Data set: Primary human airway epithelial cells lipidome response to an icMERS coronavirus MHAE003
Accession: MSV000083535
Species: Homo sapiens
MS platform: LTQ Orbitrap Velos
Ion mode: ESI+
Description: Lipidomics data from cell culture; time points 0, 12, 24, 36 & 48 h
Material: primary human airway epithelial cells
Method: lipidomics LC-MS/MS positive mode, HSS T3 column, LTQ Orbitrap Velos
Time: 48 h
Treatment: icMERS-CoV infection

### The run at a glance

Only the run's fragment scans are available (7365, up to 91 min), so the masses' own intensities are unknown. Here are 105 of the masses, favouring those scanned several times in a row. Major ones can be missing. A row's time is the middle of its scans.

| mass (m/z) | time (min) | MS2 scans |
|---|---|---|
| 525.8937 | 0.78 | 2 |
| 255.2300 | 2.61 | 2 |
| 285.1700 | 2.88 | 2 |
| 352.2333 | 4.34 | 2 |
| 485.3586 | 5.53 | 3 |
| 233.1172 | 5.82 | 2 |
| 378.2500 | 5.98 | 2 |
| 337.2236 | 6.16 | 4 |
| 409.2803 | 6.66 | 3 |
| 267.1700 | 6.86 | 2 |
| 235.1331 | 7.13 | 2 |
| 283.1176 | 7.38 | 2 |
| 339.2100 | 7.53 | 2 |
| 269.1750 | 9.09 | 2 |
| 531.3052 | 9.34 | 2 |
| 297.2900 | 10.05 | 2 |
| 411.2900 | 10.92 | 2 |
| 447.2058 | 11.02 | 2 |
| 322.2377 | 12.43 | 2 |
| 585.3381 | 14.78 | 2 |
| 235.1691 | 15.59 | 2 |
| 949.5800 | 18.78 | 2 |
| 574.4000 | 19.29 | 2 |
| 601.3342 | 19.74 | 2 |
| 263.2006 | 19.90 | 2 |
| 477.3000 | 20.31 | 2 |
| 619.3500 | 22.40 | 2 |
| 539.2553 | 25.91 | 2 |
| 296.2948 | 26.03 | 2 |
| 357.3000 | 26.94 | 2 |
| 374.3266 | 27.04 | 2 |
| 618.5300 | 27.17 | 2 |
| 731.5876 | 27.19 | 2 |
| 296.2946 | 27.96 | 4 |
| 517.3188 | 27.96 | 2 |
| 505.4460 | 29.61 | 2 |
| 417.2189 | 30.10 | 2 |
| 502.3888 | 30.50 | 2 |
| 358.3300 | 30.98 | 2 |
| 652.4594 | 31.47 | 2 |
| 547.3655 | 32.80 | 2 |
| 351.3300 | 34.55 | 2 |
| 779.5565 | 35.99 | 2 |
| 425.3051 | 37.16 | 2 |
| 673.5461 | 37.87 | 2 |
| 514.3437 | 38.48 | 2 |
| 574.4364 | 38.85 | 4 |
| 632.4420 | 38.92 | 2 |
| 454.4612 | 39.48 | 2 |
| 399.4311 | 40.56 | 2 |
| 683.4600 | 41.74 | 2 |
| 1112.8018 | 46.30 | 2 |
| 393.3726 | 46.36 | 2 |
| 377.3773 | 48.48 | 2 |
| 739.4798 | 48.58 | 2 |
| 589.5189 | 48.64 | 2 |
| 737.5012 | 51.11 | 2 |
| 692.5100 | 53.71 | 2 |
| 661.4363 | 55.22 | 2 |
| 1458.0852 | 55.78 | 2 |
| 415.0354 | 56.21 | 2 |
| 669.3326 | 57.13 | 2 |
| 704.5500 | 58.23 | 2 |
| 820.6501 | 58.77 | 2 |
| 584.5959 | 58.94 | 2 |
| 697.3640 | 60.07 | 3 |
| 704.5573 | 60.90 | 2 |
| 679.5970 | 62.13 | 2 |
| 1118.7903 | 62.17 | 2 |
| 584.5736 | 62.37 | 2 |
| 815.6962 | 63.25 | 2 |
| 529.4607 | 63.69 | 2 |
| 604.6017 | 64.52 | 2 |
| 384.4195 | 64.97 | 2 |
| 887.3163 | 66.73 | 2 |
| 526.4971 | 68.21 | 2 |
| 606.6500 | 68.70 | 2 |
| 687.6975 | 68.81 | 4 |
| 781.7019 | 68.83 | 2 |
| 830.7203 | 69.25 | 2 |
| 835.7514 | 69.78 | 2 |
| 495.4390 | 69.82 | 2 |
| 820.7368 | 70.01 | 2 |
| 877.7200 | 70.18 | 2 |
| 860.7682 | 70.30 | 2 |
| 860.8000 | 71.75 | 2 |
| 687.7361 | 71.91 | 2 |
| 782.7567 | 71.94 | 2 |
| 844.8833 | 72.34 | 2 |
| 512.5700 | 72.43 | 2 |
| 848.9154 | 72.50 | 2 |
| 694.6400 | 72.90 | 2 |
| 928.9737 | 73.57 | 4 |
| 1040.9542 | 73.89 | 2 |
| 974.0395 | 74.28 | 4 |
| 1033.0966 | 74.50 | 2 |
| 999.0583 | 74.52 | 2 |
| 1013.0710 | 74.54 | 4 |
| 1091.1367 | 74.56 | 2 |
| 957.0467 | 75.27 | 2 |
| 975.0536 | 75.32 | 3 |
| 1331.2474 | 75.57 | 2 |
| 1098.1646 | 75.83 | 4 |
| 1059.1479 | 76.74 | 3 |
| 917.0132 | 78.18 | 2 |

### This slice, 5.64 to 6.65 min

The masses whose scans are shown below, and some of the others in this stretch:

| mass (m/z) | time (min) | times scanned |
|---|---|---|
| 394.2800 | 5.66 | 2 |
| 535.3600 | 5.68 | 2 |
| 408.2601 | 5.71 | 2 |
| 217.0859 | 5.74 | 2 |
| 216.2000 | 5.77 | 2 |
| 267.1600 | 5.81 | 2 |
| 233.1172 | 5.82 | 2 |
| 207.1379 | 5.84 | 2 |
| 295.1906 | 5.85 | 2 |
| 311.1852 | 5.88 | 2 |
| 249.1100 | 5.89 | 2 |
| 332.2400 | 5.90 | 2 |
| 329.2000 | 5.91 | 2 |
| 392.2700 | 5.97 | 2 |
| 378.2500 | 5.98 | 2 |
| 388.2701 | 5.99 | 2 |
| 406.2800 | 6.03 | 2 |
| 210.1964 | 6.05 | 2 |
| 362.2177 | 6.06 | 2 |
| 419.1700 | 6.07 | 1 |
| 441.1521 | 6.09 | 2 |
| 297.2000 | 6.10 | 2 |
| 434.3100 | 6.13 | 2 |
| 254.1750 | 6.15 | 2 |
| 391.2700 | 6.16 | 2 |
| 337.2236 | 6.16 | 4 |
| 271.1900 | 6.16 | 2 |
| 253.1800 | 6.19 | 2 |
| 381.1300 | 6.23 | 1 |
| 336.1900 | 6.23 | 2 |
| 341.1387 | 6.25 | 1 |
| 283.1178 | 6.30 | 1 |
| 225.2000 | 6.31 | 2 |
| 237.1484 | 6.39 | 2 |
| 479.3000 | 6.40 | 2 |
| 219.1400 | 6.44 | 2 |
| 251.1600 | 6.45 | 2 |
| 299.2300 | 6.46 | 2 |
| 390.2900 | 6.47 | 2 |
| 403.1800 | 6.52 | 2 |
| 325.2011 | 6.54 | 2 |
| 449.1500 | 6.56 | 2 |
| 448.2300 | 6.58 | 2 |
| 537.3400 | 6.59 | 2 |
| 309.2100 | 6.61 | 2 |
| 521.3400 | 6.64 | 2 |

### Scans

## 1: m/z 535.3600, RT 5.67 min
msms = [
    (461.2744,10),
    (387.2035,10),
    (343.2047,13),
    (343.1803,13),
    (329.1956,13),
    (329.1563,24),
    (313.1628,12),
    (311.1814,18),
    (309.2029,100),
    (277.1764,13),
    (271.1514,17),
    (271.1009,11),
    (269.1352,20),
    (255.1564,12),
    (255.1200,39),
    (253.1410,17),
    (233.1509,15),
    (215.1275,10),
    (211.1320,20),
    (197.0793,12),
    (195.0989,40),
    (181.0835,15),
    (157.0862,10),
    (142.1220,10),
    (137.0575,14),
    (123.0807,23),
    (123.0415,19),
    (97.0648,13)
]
Formula candidates: C29H52NaO7+, score 0.12.

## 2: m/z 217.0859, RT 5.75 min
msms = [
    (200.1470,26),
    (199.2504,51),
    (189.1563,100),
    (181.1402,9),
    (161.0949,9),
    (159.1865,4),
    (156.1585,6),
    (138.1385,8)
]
Ion formula C13H13O3+; adduct and structure open. A better scan would help confirm this. Some main peaks are unassigned, so the spectrum may be mixed.

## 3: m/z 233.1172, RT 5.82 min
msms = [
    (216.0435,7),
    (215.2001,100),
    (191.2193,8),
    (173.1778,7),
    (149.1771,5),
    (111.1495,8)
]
Ion formula C14H17O3+; adduct and structure open. A better scan would help confirm this. Some main peaks are unassigned, so the spectrum may be mixed.

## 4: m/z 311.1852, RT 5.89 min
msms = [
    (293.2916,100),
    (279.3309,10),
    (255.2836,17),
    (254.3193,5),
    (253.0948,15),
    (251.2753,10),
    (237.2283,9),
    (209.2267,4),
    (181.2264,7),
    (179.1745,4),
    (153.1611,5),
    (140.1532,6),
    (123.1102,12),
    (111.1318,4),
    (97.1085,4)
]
Tentative composition C17H27O5+. A better scan would help confirm this. Some main peaks are unassigned, so the spectrum may be mixed.

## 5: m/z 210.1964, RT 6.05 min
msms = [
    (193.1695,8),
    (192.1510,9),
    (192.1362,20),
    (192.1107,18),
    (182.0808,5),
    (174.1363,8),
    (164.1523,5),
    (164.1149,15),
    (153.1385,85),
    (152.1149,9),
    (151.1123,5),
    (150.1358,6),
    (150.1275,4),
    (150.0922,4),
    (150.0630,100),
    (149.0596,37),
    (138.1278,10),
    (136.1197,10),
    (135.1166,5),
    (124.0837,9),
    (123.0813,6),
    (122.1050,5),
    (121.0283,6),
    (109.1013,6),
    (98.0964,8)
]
Tentative composition C12H24N3+.

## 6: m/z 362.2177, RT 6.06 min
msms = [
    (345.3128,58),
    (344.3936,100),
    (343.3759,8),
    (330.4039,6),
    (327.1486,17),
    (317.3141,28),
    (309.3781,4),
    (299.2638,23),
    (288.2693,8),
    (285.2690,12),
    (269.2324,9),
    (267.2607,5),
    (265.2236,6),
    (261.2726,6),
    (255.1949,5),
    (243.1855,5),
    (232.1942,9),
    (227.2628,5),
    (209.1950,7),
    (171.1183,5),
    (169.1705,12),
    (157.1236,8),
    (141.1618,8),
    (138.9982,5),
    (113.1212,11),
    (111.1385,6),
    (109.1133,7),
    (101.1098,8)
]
Tentative composition C17H32NO7+. A better scan would help confirm this. Some main peaks are unassigned, so the spectrum may be mixed.

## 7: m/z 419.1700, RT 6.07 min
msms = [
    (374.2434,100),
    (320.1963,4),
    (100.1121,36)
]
Ion formula C22H27O8+; adduct and structure open. This ion alone may not settle the call. Some main peaks are unassigned, so the spectrum may be mixed.

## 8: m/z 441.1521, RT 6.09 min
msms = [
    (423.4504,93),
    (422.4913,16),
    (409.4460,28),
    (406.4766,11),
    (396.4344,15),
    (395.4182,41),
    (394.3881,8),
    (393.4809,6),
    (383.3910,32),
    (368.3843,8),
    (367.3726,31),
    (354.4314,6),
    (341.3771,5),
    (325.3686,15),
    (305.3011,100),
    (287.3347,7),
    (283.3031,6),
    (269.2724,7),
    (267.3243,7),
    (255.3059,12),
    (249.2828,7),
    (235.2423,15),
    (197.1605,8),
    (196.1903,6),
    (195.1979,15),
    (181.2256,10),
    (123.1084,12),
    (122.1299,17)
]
Ion formula C22H26NaO8+; adduct and structure open. A better scan would help confirm this.

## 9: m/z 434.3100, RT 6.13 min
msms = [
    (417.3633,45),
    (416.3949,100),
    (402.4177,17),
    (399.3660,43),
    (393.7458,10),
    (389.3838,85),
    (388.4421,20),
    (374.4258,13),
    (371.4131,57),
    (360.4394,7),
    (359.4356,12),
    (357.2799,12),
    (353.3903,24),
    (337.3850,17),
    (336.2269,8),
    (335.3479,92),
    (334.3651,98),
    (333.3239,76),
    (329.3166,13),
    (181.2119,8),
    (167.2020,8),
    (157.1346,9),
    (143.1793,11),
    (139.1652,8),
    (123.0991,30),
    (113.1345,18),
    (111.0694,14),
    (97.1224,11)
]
Low-mass fragments fit 157.1346 C8H17N2O+, 143.1793 C10H23+.

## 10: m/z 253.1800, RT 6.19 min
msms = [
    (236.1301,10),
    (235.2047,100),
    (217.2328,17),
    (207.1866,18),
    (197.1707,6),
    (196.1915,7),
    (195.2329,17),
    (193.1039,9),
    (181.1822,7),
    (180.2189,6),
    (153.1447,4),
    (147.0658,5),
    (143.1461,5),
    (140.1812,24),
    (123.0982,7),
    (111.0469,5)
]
Ion formula C15H25O3+; adduct and structure open. A better scan would help confirm this. Some main peaks are unassigned, so the spectrum may be mixed.

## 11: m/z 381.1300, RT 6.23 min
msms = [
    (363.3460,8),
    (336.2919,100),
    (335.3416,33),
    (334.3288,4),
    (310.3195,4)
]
Tentative composition C20H22NaO6+. This ion alone may not settle the call. Some main peaks are unassigned, so the spectrum may be mixed.

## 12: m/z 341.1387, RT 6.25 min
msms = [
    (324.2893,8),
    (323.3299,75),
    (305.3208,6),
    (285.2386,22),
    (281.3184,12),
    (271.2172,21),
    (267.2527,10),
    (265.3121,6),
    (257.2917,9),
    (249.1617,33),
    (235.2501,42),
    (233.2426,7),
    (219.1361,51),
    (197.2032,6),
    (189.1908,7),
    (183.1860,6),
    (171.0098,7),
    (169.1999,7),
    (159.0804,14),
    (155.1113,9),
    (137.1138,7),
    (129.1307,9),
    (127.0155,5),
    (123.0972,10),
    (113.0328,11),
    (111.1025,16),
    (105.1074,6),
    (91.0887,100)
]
Tentative composition C20H21O5+. A better scan would help confirm this. Some main peaks are unassigned, so the spectrum may be mixed.

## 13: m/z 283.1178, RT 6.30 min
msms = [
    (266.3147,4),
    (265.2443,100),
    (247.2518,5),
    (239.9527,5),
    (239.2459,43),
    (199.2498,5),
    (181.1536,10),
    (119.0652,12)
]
Tentative composition C14H19O6+. A better scan would help confirm this. Some main peaks are unassigned, so the spectrum may be mixed.

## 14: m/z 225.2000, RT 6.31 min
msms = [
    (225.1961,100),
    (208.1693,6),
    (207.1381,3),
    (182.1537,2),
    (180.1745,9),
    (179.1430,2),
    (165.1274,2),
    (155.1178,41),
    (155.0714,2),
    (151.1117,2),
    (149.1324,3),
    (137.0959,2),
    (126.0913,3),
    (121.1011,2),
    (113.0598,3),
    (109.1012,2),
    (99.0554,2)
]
Unknown.

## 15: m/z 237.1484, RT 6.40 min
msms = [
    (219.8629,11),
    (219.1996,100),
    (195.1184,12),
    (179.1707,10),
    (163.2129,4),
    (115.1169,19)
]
Ion formula C14H21O3+; adduct and structure open. A better scan would help confirm this. Some main peaks are unassigned, so the spectrum may be mixed.

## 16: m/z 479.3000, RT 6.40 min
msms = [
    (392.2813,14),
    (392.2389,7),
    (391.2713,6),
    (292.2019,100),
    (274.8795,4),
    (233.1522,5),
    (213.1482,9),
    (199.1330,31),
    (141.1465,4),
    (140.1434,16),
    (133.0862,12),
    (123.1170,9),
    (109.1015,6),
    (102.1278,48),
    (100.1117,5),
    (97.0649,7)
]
Low-mass fragments fit 140.1434 C9H18N+, 123.1170 C9H15+, 109.1015 C8H13+, 102.1278 C6H16N+.

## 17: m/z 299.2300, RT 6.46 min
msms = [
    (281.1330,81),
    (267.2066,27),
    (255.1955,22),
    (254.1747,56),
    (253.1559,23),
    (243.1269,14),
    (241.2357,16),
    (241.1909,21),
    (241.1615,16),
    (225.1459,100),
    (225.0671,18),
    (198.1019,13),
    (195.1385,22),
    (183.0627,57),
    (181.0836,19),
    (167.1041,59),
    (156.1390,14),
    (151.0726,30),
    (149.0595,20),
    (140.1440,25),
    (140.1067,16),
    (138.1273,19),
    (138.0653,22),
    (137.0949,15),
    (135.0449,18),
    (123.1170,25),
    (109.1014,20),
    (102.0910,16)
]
Not annotated.

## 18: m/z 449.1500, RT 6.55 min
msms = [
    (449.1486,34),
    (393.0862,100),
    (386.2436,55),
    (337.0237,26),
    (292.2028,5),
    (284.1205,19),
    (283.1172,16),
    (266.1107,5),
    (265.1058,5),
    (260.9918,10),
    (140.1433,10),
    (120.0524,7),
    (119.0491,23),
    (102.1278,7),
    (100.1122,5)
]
Mass differences fit C4H8 to 393.0862. Low-mass fragments fit 140.1433 C9H18N+, 102.1278 C6H16N+, 100.1122 C6H14N+.

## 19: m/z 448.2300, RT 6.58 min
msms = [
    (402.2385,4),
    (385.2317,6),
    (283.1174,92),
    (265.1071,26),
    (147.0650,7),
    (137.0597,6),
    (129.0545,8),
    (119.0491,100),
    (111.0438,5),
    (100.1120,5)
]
Formula candidates: C24H34NO7+, score 0.21; C22H35NNaO7+, score 0.11.

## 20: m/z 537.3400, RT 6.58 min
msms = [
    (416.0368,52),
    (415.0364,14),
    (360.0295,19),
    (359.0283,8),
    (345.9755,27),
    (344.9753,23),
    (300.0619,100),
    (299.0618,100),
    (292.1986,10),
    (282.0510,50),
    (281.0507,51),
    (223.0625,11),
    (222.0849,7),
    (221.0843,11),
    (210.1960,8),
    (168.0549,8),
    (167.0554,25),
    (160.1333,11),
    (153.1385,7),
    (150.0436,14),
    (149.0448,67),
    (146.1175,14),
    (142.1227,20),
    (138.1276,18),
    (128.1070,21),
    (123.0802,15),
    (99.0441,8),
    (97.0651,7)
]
Low-mass fragments fit 153.1385 C9H17N2+, 138.1276 C9H16N+.

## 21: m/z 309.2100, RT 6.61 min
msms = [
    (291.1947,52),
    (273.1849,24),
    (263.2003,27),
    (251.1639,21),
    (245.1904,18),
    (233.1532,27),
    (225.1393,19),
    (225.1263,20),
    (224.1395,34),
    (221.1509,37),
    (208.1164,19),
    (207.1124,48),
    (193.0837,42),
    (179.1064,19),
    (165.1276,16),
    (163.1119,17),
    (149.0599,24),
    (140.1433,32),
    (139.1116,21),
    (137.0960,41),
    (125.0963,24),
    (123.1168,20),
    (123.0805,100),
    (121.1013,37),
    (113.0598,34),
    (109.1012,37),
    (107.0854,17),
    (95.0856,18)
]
Low-mass fragments fit 140.1433 C9H18N+, 123.1168 C9H15+, 121.1013 C9H13+, 109.1012 C8H13+, 107.0854 C8H11+, 95.0856 C7H11+.

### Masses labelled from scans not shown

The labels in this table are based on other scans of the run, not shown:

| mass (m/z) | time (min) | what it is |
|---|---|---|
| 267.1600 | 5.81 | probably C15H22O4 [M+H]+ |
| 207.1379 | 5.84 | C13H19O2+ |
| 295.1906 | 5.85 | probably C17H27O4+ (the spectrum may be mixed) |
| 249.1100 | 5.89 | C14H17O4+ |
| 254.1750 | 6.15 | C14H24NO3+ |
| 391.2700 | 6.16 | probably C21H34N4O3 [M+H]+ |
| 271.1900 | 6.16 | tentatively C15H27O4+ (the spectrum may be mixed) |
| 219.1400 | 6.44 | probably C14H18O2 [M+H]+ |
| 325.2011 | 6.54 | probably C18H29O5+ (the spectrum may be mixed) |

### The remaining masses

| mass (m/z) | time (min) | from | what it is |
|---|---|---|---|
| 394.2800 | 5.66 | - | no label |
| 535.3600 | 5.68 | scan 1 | no label |
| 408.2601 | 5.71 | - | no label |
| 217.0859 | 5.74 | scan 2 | probably C13H13O3+ (the spectrum may be mixed) |
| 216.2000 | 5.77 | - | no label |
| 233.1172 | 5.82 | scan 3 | probably C14H17O3+ (the spectrum may be mixed) |
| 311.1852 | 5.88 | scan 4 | tentatively C17H27O5+ (the spectrum may be mixed) |
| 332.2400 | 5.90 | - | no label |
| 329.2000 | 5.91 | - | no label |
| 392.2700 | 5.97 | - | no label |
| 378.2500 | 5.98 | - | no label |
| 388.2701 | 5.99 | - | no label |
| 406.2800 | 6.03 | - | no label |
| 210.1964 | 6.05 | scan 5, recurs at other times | tentatively C12H24N3+ (perhaps background, or a peak's tail) |
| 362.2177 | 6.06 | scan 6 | tentatively C17H32NO7+ (the spectrum may be mixed) |
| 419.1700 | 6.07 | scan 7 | probably C22H27O8+ (the spectrum may be mixed) |
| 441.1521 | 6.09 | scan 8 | probably C22H26NaO8+ |
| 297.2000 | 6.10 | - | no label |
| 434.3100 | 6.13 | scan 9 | no label |
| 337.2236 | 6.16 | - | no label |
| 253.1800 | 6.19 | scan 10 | probably C15H25O3+ (the spectrum may be mixed) |
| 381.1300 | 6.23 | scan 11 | tentatively C20H22NaO6+ (the spectrum may be mixed) |
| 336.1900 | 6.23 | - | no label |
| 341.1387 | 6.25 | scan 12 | tentatively C20H21O5+ (the spectrum may be mixed) |
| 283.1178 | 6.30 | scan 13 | tentatively C14H19O6+ (the spectrum may be mixed) |
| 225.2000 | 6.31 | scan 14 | no label |
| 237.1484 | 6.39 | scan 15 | probably C14H21O3+ (the spectrum may be mixed) |
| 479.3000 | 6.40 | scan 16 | no label |
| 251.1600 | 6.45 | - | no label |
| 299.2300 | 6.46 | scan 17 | no label |
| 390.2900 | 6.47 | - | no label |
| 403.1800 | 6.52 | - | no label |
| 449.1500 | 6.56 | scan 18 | no label |
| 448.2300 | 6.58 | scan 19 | no label |
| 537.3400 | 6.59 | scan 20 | no label |
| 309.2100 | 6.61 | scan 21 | no label |
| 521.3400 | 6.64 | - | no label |